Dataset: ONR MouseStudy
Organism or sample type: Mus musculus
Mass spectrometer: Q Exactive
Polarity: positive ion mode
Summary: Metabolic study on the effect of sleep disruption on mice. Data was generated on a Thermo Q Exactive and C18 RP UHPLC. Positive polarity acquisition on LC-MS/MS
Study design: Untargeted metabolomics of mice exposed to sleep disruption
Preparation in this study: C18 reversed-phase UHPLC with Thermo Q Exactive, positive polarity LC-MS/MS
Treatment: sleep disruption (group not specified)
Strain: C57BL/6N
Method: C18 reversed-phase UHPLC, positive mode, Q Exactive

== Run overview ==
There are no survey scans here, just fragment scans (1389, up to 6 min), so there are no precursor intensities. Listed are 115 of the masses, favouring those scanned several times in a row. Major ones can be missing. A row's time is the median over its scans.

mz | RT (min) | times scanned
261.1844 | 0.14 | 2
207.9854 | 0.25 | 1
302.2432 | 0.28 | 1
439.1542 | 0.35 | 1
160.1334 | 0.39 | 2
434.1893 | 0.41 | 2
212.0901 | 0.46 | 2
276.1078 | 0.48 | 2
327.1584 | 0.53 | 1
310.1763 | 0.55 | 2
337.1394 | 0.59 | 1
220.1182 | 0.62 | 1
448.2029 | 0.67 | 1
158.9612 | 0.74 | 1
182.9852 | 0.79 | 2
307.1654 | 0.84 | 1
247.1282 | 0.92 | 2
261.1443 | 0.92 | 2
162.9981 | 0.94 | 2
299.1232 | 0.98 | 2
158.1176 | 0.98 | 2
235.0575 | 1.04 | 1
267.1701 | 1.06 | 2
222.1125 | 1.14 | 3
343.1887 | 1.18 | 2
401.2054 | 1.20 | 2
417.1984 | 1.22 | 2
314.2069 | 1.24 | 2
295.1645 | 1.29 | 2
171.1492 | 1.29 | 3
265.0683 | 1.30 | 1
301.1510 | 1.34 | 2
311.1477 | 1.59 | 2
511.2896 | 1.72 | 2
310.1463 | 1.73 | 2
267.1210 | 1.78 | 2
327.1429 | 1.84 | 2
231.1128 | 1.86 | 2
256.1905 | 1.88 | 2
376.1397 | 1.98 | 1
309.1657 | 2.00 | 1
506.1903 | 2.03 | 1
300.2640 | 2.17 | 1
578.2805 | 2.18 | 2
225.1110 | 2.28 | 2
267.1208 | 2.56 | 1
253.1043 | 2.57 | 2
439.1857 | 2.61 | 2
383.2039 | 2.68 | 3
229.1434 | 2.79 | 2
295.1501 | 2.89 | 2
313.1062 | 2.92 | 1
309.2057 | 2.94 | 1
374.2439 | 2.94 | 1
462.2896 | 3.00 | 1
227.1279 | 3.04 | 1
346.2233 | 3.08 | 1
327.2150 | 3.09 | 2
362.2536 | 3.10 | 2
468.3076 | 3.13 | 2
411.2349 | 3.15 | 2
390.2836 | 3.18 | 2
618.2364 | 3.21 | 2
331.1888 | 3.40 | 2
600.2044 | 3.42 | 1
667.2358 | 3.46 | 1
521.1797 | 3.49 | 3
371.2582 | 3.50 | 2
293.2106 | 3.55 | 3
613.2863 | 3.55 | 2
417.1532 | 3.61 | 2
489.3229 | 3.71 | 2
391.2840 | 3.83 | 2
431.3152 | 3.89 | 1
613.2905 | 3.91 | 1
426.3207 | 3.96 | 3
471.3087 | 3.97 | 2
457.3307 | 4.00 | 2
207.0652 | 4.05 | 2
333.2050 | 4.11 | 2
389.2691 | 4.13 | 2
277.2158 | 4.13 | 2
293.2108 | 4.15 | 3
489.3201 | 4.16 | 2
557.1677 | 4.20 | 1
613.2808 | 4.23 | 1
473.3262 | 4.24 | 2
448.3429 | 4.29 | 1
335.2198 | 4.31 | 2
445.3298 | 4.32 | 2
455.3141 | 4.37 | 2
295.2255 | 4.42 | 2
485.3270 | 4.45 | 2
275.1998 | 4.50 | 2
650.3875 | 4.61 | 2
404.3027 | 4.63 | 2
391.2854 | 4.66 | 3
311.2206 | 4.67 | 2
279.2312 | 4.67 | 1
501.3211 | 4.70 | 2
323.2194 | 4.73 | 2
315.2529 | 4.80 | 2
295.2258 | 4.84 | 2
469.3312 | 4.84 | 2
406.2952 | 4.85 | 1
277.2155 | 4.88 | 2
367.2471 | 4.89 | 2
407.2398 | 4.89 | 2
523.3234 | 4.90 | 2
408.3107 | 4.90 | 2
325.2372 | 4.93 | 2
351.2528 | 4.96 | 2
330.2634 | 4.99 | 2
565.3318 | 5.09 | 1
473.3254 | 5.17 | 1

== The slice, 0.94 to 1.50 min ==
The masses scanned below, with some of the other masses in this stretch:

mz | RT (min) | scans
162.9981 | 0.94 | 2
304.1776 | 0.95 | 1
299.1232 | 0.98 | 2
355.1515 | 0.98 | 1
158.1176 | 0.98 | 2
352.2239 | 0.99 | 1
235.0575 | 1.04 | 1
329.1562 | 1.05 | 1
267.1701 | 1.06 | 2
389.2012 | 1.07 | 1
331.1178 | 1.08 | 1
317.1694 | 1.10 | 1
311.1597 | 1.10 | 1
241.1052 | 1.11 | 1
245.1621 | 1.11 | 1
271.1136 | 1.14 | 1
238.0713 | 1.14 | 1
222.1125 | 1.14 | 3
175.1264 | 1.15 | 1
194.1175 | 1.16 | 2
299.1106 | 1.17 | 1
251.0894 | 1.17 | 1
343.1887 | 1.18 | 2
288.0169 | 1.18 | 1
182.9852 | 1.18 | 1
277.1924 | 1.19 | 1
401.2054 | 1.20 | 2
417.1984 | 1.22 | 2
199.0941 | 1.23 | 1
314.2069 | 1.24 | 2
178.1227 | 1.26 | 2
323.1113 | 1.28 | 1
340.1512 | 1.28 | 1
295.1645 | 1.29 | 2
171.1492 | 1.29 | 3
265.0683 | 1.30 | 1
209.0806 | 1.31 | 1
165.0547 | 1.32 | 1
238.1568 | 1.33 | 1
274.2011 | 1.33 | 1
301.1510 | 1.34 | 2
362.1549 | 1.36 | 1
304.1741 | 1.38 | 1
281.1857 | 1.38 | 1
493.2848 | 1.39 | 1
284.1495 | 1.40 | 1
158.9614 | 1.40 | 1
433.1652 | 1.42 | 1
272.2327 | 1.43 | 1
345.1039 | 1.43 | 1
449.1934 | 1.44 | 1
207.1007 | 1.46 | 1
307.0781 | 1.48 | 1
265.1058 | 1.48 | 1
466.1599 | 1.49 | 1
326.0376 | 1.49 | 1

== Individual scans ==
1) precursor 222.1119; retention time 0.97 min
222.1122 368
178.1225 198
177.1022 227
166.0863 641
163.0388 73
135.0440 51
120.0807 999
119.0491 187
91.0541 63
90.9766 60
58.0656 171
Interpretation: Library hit: CCC(=O)NC(Cc1ccccc1)C(=O)O; C12H15NO3; [M+H]+. A positional isomer or stereoisomer could give the same spectrum.
Annotated peaks:
58.0656 = C3H8N+
91.0541 = C7H7+ benzyl/tropylium
119.0491 = C8H7O+
120.0807 = C8H10N+ phenylalanine immonium
135.0440 = C8H7O2+
163.0388 = C9H7O3+
166.0863 = C9H12NO2+ (*NC(Cc1ccccc1)C(=O)O)
178.1225 = C11H16NO+
222.1122 = precursor

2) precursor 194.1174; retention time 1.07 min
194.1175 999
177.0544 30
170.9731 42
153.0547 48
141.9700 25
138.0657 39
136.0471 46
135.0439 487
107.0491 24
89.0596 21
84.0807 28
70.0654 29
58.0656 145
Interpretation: [M]+ of C11H16NO2; best candidate, uncertain: (4-carboxyphenyl)methyl-trimethylazanium, C[N+](C)(C)Cc1ccc(C(=O)O)cc1. Estimated probability 0.52.
Ranked candidates for C11H16NO2 [M]+:
(4-carboxyphenyl)methyl-trimethylazanium, C[N+](C)(C)Cc1ccc(C(=O)O)cc1 0.52
(3-carboxyphenyl)methyl-trimethylazanium, C[N+](C)(C)Cc1cccc(C(=O)O)c1 0.06
other 0.42
Annotated peaks:
58.0656 = C3H8N+
70.0654 = C4H8N+
84.0807 = C5H10N+
107.0491 = C7H7O+
135.0439 = C8H7O2+
194.1175 = precursor

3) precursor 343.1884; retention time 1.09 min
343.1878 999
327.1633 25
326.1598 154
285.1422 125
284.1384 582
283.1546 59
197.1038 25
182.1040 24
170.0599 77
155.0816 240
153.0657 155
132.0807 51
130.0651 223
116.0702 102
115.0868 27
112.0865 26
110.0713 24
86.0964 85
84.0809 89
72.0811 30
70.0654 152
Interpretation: Tentatively NC(N)=NCCCC1NC(=O)C(Cc2c[nH]c3ccccc23)NC1=O or a related isomer (C17H22N6O2, [M+H]+). Estimated probability 0.53. Class: Indoles and derivatives.
Annotated peaks:
70.0654 = C4H8N+
72.0811 = C4H10N+
84.0809 = C5H10N+
86.0964 = C5H12N+
110.0713 = C5H8N3+
112.0865 = C5H10N3+
115.0868 = C5H11N2O+
116.0702 = C5H10NO2+
130.0651 = C9H8N+
132.0807 = C9H10N+
153.0657 = C7H9N2O2+
155.0816 = C7H11N2O2+
170.0599 = C11H8NO+
182.1040 = C7H12N5O+
197.1038 = C8H13N4O2+
283.1546 = C16H19N4O+
284.1384 = C16H18N3O2+
326.1598 = C17H20N5O2+
343.1878 = precursor

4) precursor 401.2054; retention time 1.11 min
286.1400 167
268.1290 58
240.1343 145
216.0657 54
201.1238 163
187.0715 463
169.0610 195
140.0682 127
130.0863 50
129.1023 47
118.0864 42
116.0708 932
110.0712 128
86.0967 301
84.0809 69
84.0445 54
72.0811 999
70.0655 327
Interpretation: Ion C17H29N4O7+, likely [M+H]+ of C17H28N4O7; structure open. Estimated probability 0.98.
Ranked candidates for C17H28N4O7 [M+H]+:
CC(C)C(NC(=O)CNC(=O)C(N)CCC(=O)O)C(=O)N1CCCC1C(=O)O (in silico) 0.19
other 0.81
Annotated peaks:
70.0655 = C4H8N+
72.0811 = C4H10N+
84.0445 = C4H6NO+
84.0809 = C5H10N+
86.0967 = C5H12N+
110.0712 = C5H8N3+
116.0708 = C5H10NO2+
118.0864 = C5H12NO2+
129.1023 = C6H13N2O+
130.0863 = C6H12NO2+
169.0610 = C7H9N2O3+
187.0715 = C7H11N2O4+
201.1238 = C9H17N2O3+
216.0657 = C12H10NO3+
240.1343 = C11H18N3O3+
268.1290 = C12H18N3O4+
286.1400 = C12H20N3O5+

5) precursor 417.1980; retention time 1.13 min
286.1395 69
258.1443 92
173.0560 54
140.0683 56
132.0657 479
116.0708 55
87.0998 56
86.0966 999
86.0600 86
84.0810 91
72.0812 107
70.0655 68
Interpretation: Ion C17H29N4O8+, likely [M+H]+ of C17H28N4O8; structure open. Estimated probability 0.98. Class: Carboxylic acids and derivatives.
Ranked candidates for C17H28N4O8 [M+H]+:
CCC(C)C(NC(=O)C(CC(=O)O)NC(=O)CN)C(=O)N1CC(O)CC1C(=O)O (in silico) 0.15
CC(C)CC(NC(=O)C(CC(=O)O)NC(=O)CN)C(=O)N1CC(O)CC1C(=O)O (in silico) 0.04
other 0.81
Annotated peaks:
70.0655 = C4H8N+
72.0812 = C4H10N+
84.0810 = C5H10N+
86.0600 = C4H8NO+
86.0966 = C5H12N+
116.0708 = C5H10NO2+
132.0657 = C5H10NO3+
173.0560 = C6H9N2O4+
258.1443 = C11H20N3O4+
286.1395 = C12H20N3O5+

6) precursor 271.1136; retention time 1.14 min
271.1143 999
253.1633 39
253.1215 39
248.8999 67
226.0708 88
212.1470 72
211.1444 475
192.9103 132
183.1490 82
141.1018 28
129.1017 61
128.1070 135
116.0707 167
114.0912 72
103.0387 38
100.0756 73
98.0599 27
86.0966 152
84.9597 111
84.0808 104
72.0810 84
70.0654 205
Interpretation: Reads as inorganic or metal-containing ion. A better scan would help confirm this. Estimated probability 0.71.

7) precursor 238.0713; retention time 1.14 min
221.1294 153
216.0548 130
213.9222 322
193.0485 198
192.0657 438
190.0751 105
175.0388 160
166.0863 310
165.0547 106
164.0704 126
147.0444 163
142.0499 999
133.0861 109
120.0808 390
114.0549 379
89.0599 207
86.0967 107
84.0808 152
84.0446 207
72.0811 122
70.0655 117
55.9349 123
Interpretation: Ion C11H12NO5+, likely [M+H]+ of C11H11NO5; structure open. Estimated probability 0.87.
Ranked candidates for C11H11NO5 [M+H]+:
O=C(CN1C(=O)CCC1C(=O)O)c1ccco1 0.48
N-(carboxycarbonyl)-phenylalanine, O=C(O)C(=O)NC(Cc1ccccc1)C(=O)O 0.04
other 0.48
Annotated peaks:
70.0655 = C4H8N+
84.0446 = C4H6NO+
114.0549 = C5H8NO2+
120.0808 = C8H10N+
142.0499 = C6H8NO3+
147.0444 = C9H7O2+
164.0704 = C9H10NO2+
165.0547 = C9H9O3+
166.0863 = C9H12NO2+
175.0388 = C10H7O3+
192.0657 = C10H10NO3+
193.0485 = C10H9O4+

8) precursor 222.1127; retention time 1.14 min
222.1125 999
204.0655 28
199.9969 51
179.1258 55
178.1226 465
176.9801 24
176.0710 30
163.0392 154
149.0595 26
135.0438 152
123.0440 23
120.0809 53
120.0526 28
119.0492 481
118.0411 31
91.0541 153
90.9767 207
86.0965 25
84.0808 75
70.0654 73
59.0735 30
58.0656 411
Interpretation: Composition C12H16NO3+; not identified further. Estimated probability 1.00.
Ranked candidates for C12H16NO3 [M]+:
C[N+](C)(C)CC(=O)c1ccc(C(=O)O)cc1 (in silico) 0.09
C[N+](C)(C)C(C(=O)O)C(=O)c1ccccc1 (in silico) 0.07
other 0.84
Annotated peaks:
58.0656 = C3H8N+
70.0654 = C4H8N+
84.0808 = C5H10N+
86.0965 = C5H12N+
91.0541 = C7H7+
119.0492 = C8H7O+
120.0809 = C8H10N+
123.0440 = C7H7O2+
135.0438 = C8H7O2+
149.0595 = C9H9O2+
163.0392 = C9H7O3+
176.0710 = C10H10NO2+
178.1226 = C11H16NO+
222.1125 = precursor

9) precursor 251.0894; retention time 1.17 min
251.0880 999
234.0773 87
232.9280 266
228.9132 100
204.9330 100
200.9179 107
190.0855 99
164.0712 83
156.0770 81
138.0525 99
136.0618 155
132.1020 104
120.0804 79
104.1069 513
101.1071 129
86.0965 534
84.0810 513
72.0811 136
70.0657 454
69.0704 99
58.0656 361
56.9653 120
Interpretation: By mass alone: 120.0804 C8H10N+, 104.1069 C5H14NO+, 101.1071 C5H13N2+, 86.0965 C5H12N+, 84.0810 C5H10N+, 72.0811 C4H10N+, 70.0657 C4H8N+, 69.0704 C5H9+, 58.0656 C3H8N+. Often a marker: 104.1069 (choline), 86.0965 (leucine or isoleucine immonium), 84.0810 (lysine or pipecolate immonium); isomers are possible. Formula: undetermined. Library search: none.

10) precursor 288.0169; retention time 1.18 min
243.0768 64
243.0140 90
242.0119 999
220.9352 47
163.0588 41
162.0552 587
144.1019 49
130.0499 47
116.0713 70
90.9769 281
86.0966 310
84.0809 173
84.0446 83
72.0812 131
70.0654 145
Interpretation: Ion C10H10NO7S+, likely [M+H]+ of C10H9NO7S; structure open. Estimated probability 0.93.
Ranked candidates for C10H9NO7S [M+H]+:
O=C(O)CC1C(=O)Nc2ccc(OS(=O)(=O)O)cc21 (in silico) 0.11
other 0.89
Annotated peaks:
84.0446 = C4H6NO+
162.0552 = C9H8NO2+
242.0119 = C9H8NO5S+

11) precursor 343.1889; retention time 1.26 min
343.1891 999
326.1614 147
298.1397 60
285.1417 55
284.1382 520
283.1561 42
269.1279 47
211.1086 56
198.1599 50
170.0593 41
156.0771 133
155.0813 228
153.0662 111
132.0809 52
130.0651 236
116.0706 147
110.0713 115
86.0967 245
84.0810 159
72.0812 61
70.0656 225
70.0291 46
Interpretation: Ion C17H23N6O2+, likely [M+H]+ of C17H22N6O2; structure open. Estimated probability 0.90.
Ranked candidates for C17H22N6O2 [M+H]+:
NC(N)=NCCCC1NC(=O)C(Cc2c[nH]c3ccccc23)NC1=O 0.50
other 0.50
Annotated peaks:
70.0291 = C3H4NO+
70.0656 = C4H8N+
72.0812 = C4H10N+
84.0810 = C5H10N+
86.0967 = C5H12N+
110.0713 = C5H8N3+
116.0706 = C5H10NO2+
130.0651 = C9H8N+
132.0809 = C9H10N+
153.0662 = C7H9N2O2+
155.0813 = C7H11N2O2+
156.0771 = C6H10N3O2+
170.0593 = C11H8NO+
283.1561 = C16H19N4O+
284.1382 = C16H18N3O2+
326.1614 = C17H20N5O2+
343.1891 = precursor

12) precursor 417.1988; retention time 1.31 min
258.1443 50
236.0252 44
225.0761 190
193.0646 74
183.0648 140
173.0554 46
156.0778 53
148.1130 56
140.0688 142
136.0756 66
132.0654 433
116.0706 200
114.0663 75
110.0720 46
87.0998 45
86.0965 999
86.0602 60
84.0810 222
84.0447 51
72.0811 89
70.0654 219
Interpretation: Ion C17H29N4O8+, likely [M+H]+ of C17H28N4O8; structure open. Estimated probability 0.87.
Annotated peaks:
70.0654 = C4H8N+
72.0811 = C4H10N+
84.0447 = C4H6NO+
84.0810 = C5H10N+
86.0602 = C4H8NO+
86.0965 = C5H12N+
110.0720 = C5H8N3+
114.0663 = C4H8N3O+
116.0706 = C5H10NO2+
132.0654 = C5H10NO3+
136.0756 = C8H10NO+
140.0688 = C5H8N4O+•
148.1130 = C10H14N+
173.0554 = C6H9N2O4+
183.0648 = C9H11O4+
193.0646 = C14H9O+
258.1443 = C11H20N3O4+

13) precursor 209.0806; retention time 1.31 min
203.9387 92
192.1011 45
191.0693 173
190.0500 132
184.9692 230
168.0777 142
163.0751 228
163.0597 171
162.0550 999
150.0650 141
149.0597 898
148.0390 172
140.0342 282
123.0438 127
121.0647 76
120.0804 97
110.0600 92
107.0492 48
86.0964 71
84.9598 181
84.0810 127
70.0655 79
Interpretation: Neutral losses: H2O to 191.0693, CH2O2 to 163.0751, C2H4O2 to 149.0597. By mass alone: 140.0342 C6H6NO3+, 70.0655 C4H8N+. Formula: undetermined. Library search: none.

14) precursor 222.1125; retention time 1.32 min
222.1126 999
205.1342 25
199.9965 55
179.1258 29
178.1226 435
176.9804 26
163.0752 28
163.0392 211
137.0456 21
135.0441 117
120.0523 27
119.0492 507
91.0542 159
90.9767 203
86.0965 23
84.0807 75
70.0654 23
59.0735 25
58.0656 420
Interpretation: Composition C12H16NO3+; not identified further. Estimated probability 1.00.
Ranked candidates for C12H16NO3 [M]+:
C[N+](C)(C)CC(=O)c1ccc(C(=O)O)cc1 (in silico) 0.09
C[N+](C)(C)C(C(=O)O)C(=O)c1ccccc1 (in silico) 0.07
other 0.84
Annotated peaks:
58.0656 = C3H8N+
70.0654 = C4H8N+
84.0807 = C5H10N+
86.0965 = C5H12N+
91.0542 = C7H7+
119.0492 = C8H7O+
135.0441 = C8H7O2+
163.0392 = C9H7O3+
163.0752 = C10H11O2+
178.1226 = C11H16NO+
222.1126 = precursor

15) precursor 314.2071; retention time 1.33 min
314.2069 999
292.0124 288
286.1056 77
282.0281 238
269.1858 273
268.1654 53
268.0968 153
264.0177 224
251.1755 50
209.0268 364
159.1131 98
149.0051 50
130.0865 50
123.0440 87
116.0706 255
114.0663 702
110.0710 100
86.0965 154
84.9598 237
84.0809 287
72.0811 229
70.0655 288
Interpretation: Ion C15H28N3O4+, likely [M+H]+ of C15H27N3O4; structure open. Estimated probability 0.83.
Ranked candidates for C15H27N3O4 [M+H]+:
Val-Val-Pro, CC(C)C(N)C(=O)NC(C(=O)N1CCCC1C(=O)O)C(C)C 0.46
other 0.54
Annotated peaks:
70.0655 = C4H8N+
72.0811 = C4H10N+
84.0809 = C5H10N+
86.0965 = C5H12N+
110.0710 = C5H8N3+
114.0663 = C4H8N3O+
116.0706 = C5H10NO2+
123.0440 = C7H7O2+
130.0865 = C6H12NO2+
159.1131 = C7H15N2O2+
251.1755 = C14H23N2O2+
268.1654 = C13H22N3O3+
269.1858 = C14H25N2O3+
314.2069 = precursor

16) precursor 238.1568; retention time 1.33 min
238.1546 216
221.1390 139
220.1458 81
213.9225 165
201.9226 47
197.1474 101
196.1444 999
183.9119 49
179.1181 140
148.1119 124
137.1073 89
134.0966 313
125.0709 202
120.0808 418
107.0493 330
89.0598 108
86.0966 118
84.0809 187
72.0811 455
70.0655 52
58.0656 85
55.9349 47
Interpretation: Ion C12H20N3O2+, likely [M+H]+ of C12H19N3O2; structure open. Estimated probability 0.76.
Annotated peaks:
58.0656 = C3H8N+
70.0655 = C4H8N+
72.0811 = C4H10N+
84.0809 = C5H10N+
86.0966 = C5H12N+
107.0493 = C7H7O+
120.0808 = C8H10N+
125.0709 = C6H9N2O+
134.0966 = C9H12N+
137.1073 = C8H13N2+
148.1119 = C10H14N+
179.1181 = C10H15N2O+
196.1444 = C10H18N3O+
220.1458 = C12H18N3O+
238.1546 = precursor

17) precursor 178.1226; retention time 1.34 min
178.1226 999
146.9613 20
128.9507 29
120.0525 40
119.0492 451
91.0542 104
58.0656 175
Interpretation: Composition C11H16NO+; not identified further. Estimated probability 1.00. Class: Benzene and substituted derivatives.
Ranked candidates for C11H16NO [M]+:
(3-formylphenyl)methyl-trimethylazanium, C[N+](C)(C)Cc1cccc(C=O)c1 0.18
(2-formylphenyl)methyl-trimethylazanium, C[N+](C)(C)Cc1ccccc1C=O 0.18
trimethyl(phenacyl)azanium, C[N+](C)(C)CC(=O)c1ccccc1 0.16
(4-formylphenyl)methyl-trimethylazanium, C[N+](C)(C)Cc1ccc(C=O)cc1 0.04
other 0.44
Annotated peaks:
58.0656 = C3H8N+
91.0542 = C7H7+
119.0492 = C8H7O+
178.1226 = precursor

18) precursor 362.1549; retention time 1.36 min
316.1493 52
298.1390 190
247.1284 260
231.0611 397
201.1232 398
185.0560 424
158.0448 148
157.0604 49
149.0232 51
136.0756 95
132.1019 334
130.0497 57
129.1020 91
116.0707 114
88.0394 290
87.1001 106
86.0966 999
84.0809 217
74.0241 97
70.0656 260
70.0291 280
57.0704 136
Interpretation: Ion C14H24N3O8+, likely [M+H]+ of C14H23N3O8; structure open. Estimated probability 0.94. Class: Polypeptides.
Ranked candidates for C14H23N3O8 [M+H]+:
Asp-Asp-Leu, CC(C)CC(NC(=O)C(CC(=O)O)NC(=O)C(N)CC(=O)O)C(=O)O 0.13
Asp-Asp-Ile, CCC(C)C(NC(=O)C(CC(=O)O)NC(=O)C(N)CC(=O)O)C(=O)O 0.13
other 0.74
Annotated peaks:
57.0704 = C4H9+
70.0291 = C3H4NO+
70.0656 = C4H8N+
74.0241 = C2H4NO2+
84.0809 = C5H10N+
86.0966 = C5H12N+
88.0394 = C3H6NO2+
116.0707 = C5H10NO2+
129.1020 = C6H13N2O+
130.0497 = C5H8NO3+
132.1019 = C6H14NO2+
136.0756 = C8H10NO+
149.0232 = C8H5O3+
157.0604 = C6H9N2O3+
158.0448 = C6H8NO4+
185.0560 = C7H9N2O4+
201.1232 = C9H17N2O3+
231.0611 = C8H11N2O6+
247.1284 = C10H19N2O5+
298.1390 = C13H20N3O5+
316.1493 = C13H22N3O6+

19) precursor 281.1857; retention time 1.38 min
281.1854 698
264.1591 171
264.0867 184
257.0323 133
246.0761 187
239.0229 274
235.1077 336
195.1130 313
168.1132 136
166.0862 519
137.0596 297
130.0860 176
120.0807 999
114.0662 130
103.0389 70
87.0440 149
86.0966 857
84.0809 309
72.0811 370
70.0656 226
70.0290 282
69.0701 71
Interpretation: Ion C15H25N2O3+, likely [M+H]+ of C15H24N2O3; structure open. Estimated probability 0.91.
Ranked candidates for C15H24N2O3 [M+H]+:
COc1cc(CCC(=O)NCCCCCN)ccc1O (in silico) 0.19
other 0.81
Annotated peaks:
69.0701 = C5H9+
70.0290 = C3H4NO+
70.0656 = C4H8N+
72.0811 = C4H10N+
84.0809 = C5H10N+
86.0966 = C5H12N+
87.0440 = C4H7O2+
103.0389 = C4H7O3+
120.0807 = C8H10N+
130.0860 = C6H12NO2+
137.0596 = C8H9O2+
166.0862 = C9H12NO2+
195.1130 = C10H15N2O2+
264.1591 = C15H22NO3+
281.1854 = precursor

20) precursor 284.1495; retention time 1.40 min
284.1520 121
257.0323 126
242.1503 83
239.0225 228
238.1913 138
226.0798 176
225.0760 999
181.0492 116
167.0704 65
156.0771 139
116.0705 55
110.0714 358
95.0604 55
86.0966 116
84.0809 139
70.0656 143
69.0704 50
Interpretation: Ion C14H22NO5+, likely [M]+ of C14H22NO5; structure open. Estimated probability 0.91.
Ranked candidates for C14H22NO5 [M]+:
COc1cc(C(=O)OCC[N+](C)(C)C)cc(OC)c1O (in silico) 0.21
other 0.79
Annotated peaks:
69.0704 = C5H9+
70.0656 = C4H8N+
84.0809 = C5H10N+
86.0966 = C5H12N+
116.0705 = C5H10NO2+
167.0704 = C9H11O3+
181.0492 = C9H9O4+
225.0760 = C11H13O5+
284.1520 = precursor

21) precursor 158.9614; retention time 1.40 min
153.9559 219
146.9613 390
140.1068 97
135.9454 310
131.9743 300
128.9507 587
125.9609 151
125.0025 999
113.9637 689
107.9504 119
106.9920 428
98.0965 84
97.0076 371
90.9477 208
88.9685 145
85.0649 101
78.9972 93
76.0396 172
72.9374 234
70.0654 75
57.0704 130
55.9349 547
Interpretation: Reads as salt cluster ion. Estimated probability 0.80.

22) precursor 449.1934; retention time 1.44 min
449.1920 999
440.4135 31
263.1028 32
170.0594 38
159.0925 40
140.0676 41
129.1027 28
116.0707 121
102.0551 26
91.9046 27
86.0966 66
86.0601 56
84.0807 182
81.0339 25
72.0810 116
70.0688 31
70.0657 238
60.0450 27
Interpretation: By mass alone: 129.1027 C6H13N2O+, 116.0707 C5H10NO2+, 102.0551 C4H8NO2+, 86.0966 C5H12N+, 86.0601 C4H8NO+, 84.0807 C5H10N+, 81.0339 C5H5O+, 72.0810 C4H10N+, 70.0657 C4H8N+, 60.0450 C2H6NO+. Often a marker: 86.0966 (leucine or isoleucine immonium), 84.0807 (lysine or pipecolate immonium), 70.0657 (proline immonium); isomers are possible. Candidate ion formulas, none certain: C23H25N6O4+ 0.09. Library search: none.

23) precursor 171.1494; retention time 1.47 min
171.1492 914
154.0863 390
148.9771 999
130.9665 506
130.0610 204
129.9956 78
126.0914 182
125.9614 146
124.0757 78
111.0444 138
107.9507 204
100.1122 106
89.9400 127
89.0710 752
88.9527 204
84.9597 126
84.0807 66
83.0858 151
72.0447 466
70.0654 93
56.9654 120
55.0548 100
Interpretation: Ion C9H19N2O+, likely [M+H]+ of C9H18N2O; structure open. Some main peaks are unassigned, so the spectrum may be mixed.

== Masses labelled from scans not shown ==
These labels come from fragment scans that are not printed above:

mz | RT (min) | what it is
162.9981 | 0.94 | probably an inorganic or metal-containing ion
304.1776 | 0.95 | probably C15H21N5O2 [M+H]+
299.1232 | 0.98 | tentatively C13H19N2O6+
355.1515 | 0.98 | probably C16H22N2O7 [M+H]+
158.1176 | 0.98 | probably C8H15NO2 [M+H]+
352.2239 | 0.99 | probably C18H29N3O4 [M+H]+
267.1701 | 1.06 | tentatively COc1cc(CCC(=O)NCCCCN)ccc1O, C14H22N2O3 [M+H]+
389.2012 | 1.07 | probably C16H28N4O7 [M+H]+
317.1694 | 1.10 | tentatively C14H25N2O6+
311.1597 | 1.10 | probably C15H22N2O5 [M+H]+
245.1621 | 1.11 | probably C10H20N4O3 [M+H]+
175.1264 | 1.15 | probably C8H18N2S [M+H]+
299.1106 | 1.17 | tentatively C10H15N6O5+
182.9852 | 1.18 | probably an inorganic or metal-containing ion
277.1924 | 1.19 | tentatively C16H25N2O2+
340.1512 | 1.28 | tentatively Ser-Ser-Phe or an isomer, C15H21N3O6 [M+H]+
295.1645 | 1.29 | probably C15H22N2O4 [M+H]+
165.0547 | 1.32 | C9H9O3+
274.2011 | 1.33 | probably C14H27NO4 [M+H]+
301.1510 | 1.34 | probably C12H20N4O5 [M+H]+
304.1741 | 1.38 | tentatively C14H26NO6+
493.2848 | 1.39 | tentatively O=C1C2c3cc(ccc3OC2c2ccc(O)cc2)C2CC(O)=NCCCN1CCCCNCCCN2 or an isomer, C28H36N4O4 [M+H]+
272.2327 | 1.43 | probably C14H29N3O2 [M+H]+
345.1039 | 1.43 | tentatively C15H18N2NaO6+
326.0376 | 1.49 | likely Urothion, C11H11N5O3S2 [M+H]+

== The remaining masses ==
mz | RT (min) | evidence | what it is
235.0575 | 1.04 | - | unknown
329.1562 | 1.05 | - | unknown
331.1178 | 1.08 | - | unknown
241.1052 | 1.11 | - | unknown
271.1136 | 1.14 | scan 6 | probably an inorganic or metal-containing ion
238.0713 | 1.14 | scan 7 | probably C11H11NO5 [M+H]+
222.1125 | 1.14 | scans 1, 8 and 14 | putatively CCC(=O)NC(Cc1ccccc1)C(=O)O, C12H15NO3 [M+H]+
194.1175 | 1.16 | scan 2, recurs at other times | tentatively (4-carboxyphenyl)methyl-trimethylazanium, C11H16NO2 [M]+, usually a lab contaminant (perhaps background, or a peak's tail)
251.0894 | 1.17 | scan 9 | unknown
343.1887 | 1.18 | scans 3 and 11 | tentatively NC(N)=NCCCC1NC(=O)C(Cc2c[nH]c3ccccc23)NC1=O or an isomer, C17H22N6O2 [M+H]+
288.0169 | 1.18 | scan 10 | probably C10H9NO7S [M+H]+
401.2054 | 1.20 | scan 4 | probably C17H28N4O7 [M+H]+
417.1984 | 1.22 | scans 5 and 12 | probably C17H28N4O8 [M+H]+
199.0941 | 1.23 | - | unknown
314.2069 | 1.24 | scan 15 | probably C15H27N3O4 [M+H]+
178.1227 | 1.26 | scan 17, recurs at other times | C11H16NO+ (perhaps background, or a peak's tail)
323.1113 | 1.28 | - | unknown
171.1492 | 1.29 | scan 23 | probably C9H18N2O [M+H]+ (the spectrum may be mixed)
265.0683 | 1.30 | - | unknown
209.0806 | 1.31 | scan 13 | unknown
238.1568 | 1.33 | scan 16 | probably C12H19N3O2 [M+H]+
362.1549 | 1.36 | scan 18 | probably C14H23N3O8 [M+H]+
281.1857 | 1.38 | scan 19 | probably C15H24N2O3 [M+H]+
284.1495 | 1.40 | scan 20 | probably C14H22NO5 [M]+
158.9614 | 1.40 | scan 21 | probably a salt cluster ion
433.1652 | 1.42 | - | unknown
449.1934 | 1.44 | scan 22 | unknown
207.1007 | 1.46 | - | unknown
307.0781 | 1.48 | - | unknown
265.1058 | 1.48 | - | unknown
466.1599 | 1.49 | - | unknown